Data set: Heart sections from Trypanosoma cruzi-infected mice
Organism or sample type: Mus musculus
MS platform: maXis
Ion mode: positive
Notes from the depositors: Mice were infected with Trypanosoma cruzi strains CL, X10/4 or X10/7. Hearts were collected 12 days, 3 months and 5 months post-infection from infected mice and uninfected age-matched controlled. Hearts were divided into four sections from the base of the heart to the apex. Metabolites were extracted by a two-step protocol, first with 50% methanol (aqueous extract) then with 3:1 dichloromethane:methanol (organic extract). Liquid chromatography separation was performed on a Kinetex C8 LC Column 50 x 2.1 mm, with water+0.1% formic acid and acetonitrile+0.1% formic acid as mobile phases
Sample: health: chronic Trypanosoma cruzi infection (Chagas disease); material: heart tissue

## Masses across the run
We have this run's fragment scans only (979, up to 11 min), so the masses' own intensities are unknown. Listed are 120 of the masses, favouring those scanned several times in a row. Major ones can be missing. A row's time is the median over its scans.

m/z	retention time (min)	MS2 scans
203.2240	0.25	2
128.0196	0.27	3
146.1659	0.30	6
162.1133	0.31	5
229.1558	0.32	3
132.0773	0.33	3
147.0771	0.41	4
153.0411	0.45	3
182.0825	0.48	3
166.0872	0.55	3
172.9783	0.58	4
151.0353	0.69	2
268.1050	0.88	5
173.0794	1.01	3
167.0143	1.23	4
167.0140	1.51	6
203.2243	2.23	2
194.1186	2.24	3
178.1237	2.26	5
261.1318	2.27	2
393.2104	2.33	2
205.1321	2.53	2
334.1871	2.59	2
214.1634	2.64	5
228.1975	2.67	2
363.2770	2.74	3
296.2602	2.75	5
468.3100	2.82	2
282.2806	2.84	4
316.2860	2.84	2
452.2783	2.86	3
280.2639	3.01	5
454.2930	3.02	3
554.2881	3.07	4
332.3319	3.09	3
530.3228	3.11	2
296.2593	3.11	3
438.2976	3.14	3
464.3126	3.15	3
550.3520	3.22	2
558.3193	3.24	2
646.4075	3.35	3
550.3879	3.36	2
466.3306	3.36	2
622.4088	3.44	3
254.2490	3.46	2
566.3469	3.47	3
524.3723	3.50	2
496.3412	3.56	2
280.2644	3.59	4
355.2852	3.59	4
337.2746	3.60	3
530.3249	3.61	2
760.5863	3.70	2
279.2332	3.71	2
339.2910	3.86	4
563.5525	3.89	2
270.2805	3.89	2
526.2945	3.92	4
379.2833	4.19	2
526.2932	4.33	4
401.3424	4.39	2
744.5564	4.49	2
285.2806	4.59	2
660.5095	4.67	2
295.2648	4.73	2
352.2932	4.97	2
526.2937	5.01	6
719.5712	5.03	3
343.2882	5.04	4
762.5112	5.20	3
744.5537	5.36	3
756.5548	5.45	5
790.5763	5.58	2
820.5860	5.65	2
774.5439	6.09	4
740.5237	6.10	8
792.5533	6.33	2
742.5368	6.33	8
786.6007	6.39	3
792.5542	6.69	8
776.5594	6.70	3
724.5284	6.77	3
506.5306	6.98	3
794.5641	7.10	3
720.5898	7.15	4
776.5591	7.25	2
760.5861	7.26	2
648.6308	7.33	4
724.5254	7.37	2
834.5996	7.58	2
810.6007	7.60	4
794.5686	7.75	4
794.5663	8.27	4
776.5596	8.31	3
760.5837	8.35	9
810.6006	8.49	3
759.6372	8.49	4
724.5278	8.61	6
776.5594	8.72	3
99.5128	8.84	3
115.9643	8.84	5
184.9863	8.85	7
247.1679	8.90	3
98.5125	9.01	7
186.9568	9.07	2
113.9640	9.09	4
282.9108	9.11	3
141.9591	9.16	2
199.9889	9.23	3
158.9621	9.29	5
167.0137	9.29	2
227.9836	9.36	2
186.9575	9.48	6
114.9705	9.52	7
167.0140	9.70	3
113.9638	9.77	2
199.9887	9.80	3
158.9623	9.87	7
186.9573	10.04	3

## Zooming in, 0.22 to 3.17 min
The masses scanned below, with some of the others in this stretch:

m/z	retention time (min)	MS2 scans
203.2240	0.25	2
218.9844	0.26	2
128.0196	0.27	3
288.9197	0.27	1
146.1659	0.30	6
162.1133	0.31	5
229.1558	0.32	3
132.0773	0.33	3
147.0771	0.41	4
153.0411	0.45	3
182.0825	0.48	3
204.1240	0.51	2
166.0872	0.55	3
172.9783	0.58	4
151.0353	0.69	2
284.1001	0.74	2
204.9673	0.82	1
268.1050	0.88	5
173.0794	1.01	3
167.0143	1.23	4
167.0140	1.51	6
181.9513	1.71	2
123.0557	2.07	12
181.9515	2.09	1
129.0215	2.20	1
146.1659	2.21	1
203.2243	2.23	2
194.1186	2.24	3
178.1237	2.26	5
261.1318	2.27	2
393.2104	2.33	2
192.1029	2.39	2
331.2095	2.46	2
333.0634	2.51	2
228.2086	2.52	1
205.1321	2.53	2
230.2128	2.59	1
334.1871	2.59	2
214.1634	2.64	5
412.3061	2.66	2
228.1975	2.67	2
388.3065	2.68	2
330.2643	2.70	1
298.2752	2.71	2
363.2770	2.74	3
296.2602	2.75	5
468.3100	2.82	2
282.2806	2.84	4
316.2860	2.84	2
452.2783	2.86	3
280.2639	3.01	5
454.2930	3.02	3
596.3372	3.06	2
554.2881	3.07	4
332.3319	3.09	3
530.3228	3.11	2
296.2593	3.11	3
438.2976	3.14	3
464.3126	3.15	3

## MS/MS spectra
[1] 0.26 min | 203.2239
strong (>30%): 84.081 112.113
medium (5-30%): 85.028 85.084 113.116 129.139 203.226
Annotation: [M+H]+ of C10H26N4; probably Spermine, NCCCNCCCCNCCCN or a near isomer.
Peak assignments: 84.081 C5H10N+; 129.139 C7H17N2+ loss of C3H10N2
Ranked candidates for C10H26N4 [M+H]+: Spermine, NCCCNCCCCNCCCN 0.44; not listed 0.56

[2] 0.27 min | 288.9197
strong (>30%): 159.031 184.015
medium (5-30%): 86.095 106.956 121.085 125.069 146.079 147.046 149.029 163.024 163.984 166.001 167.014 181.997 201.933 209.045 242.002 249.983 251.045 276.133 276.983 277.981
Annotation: Low-mass fragments fit 86.095 C5H12N+.

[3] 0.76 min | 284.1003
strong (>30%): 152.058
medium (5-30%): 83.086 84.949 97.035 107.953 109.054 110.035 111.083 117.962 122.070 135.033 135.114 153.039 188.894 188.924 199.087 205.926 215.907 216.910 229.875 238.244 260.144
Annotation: Likely formula C10H13N5O5 ([M+H]+, ion C10H14N5O5+).
Peak assignments: 83.086 C6H11+; 110.035 C4H4N3O+; 122.070 C6H8N3+; 152.058 C5H6N5O+
Ranked candidates for C10H13N5O5 [M+H]+: Guanosine, Nc1nc2c(ncn2C2OC(CO)C(O)C2O)c(=O)[nH]1 0.26; Crotonoside, Nc1nc(O)nc2c1ncn2C1OC(CO)C(O)C1O 0.03; not listed 0.71

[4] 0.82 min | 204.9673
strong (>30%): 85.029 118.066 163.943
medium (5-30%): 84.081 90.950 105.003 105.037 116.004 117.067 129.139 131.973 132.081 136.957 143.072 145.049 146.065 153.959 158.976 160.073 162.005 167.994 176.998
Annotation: No annotation.

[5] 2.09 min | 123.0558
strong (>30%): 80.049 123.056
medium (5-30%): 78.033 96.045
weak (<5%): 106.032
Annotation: [M+H]+ of C6H6N2O: Nicotinamide, NC(=O)c1cccnc1.
Peak assignments: 78.033 C5H4N+ loss of CH3NO; 80.049 C5H6N+ loss of HNCO; 96.045 C5H6NO+ loss of HCN; 123.056 C6H7N2O+ precursor
Ranked candidates for C6H6N2O [M+H]+: Nicotinamide, NC(=O)c1cccnc1 0.90; not listed 0.10

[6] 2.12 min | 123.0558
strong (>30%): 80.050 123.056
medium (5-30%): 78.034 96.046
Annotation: Level 2: Nicotinamide | C6H6N2O | [M+H]+ | C(N)(=O)c1cccnc1 The isomer Isonicotinamide (NC(=O)c1ccncc1) fits about as well.
Peak assignments: 78.034 C5H4N+ loss of CH3NO; 80.050 C5H6N+ loss of HNCO; 96.046 C5H6NO+ loss of HCN; 123.056 C6H7N2O+ precursor

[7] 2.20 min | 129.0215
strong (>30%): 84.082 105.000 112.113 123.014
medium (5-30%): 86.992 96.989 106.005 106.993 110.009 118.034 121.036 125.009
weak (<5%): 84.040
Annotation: Unassigned.

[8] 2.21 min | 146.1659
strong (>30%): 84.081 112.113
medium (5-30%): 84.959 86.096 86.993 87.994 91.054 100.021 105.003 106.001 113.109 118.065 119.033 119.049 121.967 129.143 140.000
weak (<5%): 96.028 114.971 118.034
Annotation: The ion is C7H20N3+. Much of the strong signal is not assigned to this ion.

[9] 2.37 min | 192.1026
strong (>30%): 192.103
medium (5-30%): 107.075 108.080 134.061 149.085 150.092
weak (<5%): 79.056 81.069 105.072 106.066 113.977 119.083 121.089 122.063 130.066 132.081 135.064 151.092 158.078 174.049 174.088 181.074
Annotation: The ion is C11H14NO2+.
Peak assignments: 79.056 C6H7+; 81.069 C6H9+; 105.072 C8H9+ loss of C3H5NO2; 106.066 C7H8N+ loss of C4H6O2; 108.080 C7H10N+ loss of C4H4O2; 130.066 C9H8N+ loss of C2H6O2; 132.081 C9H10N+ loss of C2H4O2; 134.061 C8H8NO+ loss of C3H6O; 150.092 C9H12NO+ loss of C2H2O; 192.103 C11H14NO2+ precursor

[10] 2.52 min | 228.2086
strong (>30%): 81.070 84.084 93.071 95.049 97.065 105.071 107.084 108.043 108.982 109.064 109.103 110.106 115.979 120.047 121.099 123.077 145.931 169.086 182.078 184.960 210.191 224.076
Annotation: Low-mass fragments fit 109.103 C8H13+.

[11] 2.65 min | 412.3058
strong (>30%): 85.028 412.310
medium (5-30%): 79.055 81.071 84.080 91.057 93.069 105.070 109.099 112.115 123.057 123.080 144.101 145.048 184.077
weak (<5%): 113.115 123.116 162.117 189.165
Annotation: CAR 16:2;O, C23H41NO5, [M+H]+; acylcarnitine by its class-specific fragments.
Peak assignments: 79.055 C6H7+; 81.071 C6H9+; 84.080 C5H10N+; 85.028 C4H5O2+; 93.069 C7H9+; 105.070 C8H9+; 123.080 C8H11O+; 123.116 C9H15+; 144.101 C7H14NO2+; 145.048 C6H9O4+; 189.165 C14H21+; 412.310 C23H42NO5+ precursor

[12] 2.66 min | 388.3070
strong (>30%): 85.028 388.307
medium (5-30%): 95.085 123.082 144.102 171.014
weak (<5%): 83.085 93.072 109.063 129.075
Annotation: CAR 14:0;O, C21H41NO5, [M+H]+; acylcarnitine by its class-specific fragments.
Peak assignments: 83.085 C6H11+; 85.028 C4H5O2+; 95.085 C7H11+; 123.082 C8H11O+; 144.102 C7H14NO2+; 388.307 C21H42NO5+ precursor

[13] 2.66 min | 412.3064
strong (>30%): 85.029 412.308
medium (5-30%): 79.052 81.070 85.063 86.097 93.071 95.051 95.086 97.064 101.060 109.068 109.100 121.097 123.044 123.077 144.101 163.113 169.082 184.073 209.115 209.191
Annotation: acylcarnitine; CAR 16:2;O; C23H41NO5; [M+H]+.
Peak assignments: 81.070 C6H9+; 85.029 C4H5O2+; 85.063 C5H9O+; 86.097 C5H12N+; 93.071 C7H9+; 95.086 C7H11+; 97.064 C6H9O+; 101.060 C5H9O2+; 109.100 C8H13+; 123.044 C7H7O2+; 144.101 C7H14NO2+; 163.113 C11H15O+; 209.115 C12H17O3+; 209.191 C14H25O+; 412.308 C23H42NO5+ precursor

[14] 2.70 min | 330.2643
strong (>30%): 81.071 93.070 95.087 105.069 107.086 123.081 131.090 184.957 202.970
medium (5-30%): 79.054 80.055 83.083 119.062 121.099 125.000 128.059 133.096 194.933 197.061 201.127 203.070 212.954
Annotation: Ion formula probably C18H36NO4+. Much of the strong signal is not assigned to this ion.

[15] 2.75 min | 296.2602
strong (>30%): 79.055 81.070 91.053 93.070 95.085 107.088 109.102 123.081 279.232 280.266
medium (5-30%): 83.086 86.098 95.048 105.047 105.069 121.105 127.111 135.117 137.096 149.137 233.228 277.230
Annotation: The ion is C18H34NO2+.
Peak assignments: 79.055 C6H7+; 81.070 C6H9+; 83.086 C6H11+; 86.098 C5H12N+; 91.053 C7H7+; 93.070 C7H9+; 95.048 C6H7O+; 95.085 C7H11+; 105.069 C8H9+; 109.102 C8H13+; 123.081 C8H11O+; 127.111 C8H15O+; 135.117 C10H15+; 137.096 C9H13O+; 233.228 C17H29+ loss of CH5NO2; 279.232 C18H31O2+ loss of NH3

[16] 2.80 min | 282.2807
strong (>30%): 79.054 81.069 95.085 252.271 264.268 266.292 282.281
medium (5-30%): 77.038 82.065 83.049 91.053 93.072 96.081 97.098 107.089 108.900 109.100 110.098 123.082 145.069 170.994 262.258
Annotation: The ion is C18H36NO+.
Peak assignments: 77.038 C6H5+; 79.054 C6H7+; 81.069 C6H9+; 82.065 C5H8N+; 83.049 C5H7O+; 91.053 C7H7+; 95.085 C7H11+; 96.081 C6H10N+; 109.100 C8H13+; 123.082 C8H11O+; 252.271 C17H34N+ loss of CH2O; 264.268 C18H34N+ loss of H2O; 282.281 C18H36NO+ precursor

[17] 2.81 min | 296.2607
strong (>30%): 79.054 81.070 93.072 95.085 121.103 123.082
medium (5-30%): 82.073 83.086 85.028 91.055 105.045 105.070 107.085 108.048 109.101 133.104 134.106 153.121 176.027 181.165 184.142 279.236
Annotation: The ion is C18H34NO2+.
Peak assignments: 79.054 C6H7+; 81.070 C6H9+; 83.086 C6H11+; 85.028 C4H5O2+; 91.055 C7H7+; 95.085 C7H11+; 105.070 C8H9+; 107.085 C8H11+; 109.101 C8H13+; 123.082 C8H11O+

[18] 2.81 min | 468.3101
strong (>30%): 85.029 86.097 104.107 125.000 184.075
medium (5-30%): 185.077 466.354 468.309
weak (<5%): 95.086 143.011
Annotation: lysophosphatidylcholine; LPC 14:0; C22H46NO7P; [M+H]+.
Peak assignments: 85.029 C4H5O2+; 86.097 C5H12N+; 95.086 C7H11+; 104.107 C5H14NO+; 468.309 C22H47NO7P+ precursor

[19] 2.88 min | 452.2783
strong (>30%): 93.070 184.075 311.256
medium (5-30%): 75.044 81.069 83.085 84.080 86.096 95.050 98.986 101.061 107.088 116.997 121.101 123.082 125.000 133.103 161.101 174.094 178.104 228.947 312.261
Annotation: Ion formula probably C21H43NO7P+.
Peak assignments: 75.044 C3H7O2+; 81.069 C6H9+; 83.085 C6H11+; 84.080 C5H10N+; 86.096 C5H12N+; 93.070 C7H9+; 95.050 C6H7O+; 98.986 H4O4P+; 101.061 C5H9O2+; 121.101 C9H13+; 123.082 C8H11O+; 133.103 C10H13+; 311.256 C19H35O3+

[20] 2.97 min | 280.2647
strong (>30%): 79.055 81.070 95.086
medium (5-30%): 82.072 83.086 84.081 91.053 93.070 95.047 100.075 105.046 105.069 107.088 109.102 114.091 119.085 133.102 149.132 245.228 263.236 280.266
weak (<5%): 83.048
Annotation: The ion is C18H34NO+.
Peak assignments: 79.055 C6H7+; 81.070 C6H9+; 83.048 C5H7O+; 83.086 C6H11+; 84.081 C5H10N+; 91.053 C7H7+; 93.070 C7H9+; 95.086 C7H11+; 100.075 C5H10NO+; 105.069 C8H9+; 109.102 C8H13+; 114.091 C6H12NO+; 119.085 C9H11+; 133.102 C10H13+; 149.132 C11H17+; 245.228 C18H29+ loss of H2O + NH3; 263.236 C18H31O+ loss of NH3; 280.266 C18H34NO+ precursor

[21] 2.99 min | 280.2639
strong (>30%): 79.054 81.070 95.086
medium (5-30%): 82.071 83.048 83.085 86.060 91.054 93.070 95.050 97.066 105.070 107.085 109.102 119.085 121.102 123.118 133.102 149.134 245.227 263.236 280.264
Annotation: The ion is C18H34NO+.
Peak assignments: 79.054 C6H7+; 81.070 C6H9+; 83.048 C5H7O+; 83.085 C6H11+; 86.060 C4H8NO+; 91.054 C7H7+; 93.070 C7H9+; 95.050 C6H7O+; 95.086 C7H11+; 97.066 C6H9O+; 105.070 C8H9+; 107.085 C8H11+; 109.102 C8H13+; 119.085 C9H11+; 121.102 C9H13+; 123.118 C9H15+; 133.102 C10H13+; 245.227 C18H29+ loss of H2O + NH3; 263.236 C18H31O+ loss of NH3; 280.264 C18H34NO+ precursor

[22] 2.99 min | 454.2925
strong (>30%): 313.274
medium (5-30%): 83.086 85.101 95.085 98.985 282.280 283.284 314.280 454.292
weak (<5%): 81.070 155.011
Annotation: Lipid: LPE 16:0 (C21H44NO7P, [M+H]+).
Peak assignments: 81.070 C6H9+; 83.086 C6H11+; 85.101 C6H13+; 95.085 C7H11+; 98.985 H4O4P+; 155.011 C3H8O5P+; 282.280 C18H36NO+; 313.274 C19H37O3+; 454.292 C21H45NO7P+ precursor

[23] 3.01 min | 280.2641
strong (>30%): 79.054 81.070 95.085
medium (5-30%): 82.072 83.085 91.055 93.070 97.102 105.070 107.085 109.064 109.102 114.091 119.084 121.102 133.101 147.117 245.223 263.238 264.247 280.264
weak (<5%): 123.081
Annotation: The ion is C18H34NO+.
Peak assignments: 79.054 C6H7+; 81.070 C6H9+; 83.085 C6H11+; 91.055 C7H7+; 93.070 C7H9+; 95.085 C7H11+; 97.102 C7H13+; 105.070 C8H9+; 107.085 C8H11+; 109.064 C7H9O+; 109.102 C8H13+; 114.091 C6H12NO+; 119.084 C9H11+; 121.102 C9H13+; 123.081 C8H11O+; 133.101 C10H13+; 147.117 C11H15+; 263.238 C18H31O+ loss of NH3; 280.264 C18H34NO+ precursor

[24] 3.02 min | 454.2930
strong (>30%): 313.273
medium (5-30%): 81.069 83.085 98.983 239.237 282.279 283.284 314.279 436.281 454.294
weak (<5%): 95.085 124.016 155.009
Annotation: lysophosphatidylethanolamine; LPE 16:0; C21H44NO7P; [M+H]+.
Peak assignments: 81.069 C6H9+; 83.085 C6H11+; 95.085 C7H11+; 98.983 H4O4P+; 124.016 C2H7NO3P+; 155.009 C3H8O5P+; 239.237 C16H31O+; 282.279 C18H36NO+; 313.273 C19H37O3+; 436.281 C21H43NO6P+ loss of H2O; 454.294 C21H45NO7P+ precursor

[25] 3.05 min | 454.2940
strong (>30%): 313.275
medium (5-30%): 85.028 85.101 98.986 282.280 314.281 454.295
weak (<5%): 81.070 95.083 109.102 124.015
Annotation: Level 3: LPE 16:0 | C21H44NO7P | [M+H]+.
Peak assignments: 81.070 C6H9+; 85.028 C4H5O2+; 85.101 C6H13+; 98.986 H4O4P+; 109.102 C8H13+; 124.015 C2H7NO3P+; 282.280 C18H36NO+; 313.275 C19H37O3+; 454.295 C21H45NO7P+ precursor

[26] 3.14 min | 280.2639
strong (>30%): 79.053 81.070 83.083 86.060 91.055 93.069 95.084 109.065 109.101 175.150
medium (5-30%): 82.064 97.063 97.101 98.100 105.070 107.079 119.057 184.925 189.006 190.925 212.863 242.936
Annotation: The ion is C18H34NO+.
Peak assignments: 79.053 C6H7+; 81.070 C6H9+; 82.064 C5H8N+; 86.060 C4H8NO+; 91.055 C7H7+; 93.069 C7H9+; 95.084 C7H11+; 97.101 C7H13+; 105.070 C8H9+; 109.065 C7H9O+; 109.101 C8H13+

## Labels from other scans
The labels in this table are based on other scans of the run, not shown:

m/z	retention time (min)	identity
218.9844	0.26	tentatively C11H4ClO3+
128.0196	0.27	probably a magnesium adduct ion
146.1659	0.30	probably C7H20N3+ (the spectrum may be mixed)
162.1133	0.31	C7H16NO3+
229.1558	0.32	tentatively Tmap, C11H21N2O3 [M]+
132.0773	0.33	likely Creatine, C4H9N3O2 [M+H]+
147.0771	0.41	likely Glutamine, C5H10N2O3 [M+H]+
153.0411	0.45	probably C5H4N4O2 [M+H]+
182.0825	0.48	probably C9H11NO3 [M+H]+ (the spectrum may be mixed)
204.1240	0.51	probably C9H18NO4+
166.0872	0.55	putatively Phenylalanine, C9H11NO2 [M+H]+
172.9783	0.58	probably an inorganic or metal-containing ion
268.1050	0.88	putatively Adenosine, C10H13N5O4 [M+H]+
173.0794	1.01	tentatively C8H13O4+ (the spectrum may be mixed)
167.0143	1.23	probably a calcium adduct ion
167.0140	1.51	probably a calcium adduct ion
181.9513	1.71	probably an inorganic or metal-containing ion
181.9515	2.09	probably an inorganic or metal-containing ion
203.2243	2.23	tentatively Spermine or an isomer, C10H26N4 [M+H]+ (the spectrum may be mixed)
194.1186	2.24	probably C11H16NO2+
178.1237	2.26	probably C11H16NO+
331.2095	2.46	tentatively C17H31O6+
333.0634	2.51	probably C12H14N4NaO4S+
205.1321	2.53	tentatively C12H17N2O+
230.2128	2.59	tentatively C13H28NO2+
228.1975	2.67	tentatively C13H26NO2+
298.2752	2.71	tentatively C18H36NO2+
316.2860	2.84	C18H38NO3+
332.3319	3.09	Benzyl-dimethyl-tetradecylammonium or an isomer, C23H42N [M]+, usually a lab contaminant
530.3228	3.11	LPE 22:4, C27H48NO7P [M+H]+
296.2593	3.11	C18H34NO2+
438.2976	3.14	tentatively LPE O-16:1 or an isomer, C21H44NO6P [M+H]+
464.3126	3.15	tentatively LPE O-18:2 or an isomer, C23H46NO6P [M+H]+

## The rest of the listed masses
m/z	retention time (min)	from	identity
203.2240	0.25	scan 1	likely Spermine or an isomer, C10H26N4 [M+H]+
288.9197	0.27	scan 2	not assigned
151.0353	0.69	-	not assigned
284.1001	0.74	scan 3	probably C10H13N5O5 [M+H]+
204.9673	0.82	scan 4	not assigned
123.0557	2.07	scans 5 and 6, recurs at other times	Nicotinamide, C6H6N2O [M+H]+ (perhaps background, or a peak's tail)
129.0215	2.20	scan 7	not assigned
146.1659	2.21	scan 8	probably C7H20N3+ (the spectrum may be mixed)
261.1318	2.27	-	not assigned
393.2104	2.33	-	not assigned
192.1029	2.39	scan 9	C11H14NO2+
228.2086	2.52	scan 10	not assigned
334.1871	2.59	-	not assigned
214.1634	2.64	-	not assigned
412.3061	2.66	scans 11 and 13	CAR 16:2;O, C23H41NO5 [M+H]+
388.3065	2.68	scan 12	CAR 14:0;O, C21H41NO5 [M+H]+
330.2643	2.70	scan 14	tentatively C18H36NO4+ (the spectrum may be mixed)
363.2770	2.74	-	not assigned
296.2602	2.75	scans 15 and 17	C18H34NO2+
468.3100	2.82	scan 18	LPC 14:0, C22H46NO7P [M+H]+
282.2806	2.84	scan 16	C18H36NO+
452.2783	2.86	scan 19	tentatively C21H43NO7P+
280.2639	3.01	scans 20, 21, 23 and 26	C18H34NO+
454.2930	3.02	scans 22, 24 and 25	LPE 16:0, C21H44NO7P [M+H]+
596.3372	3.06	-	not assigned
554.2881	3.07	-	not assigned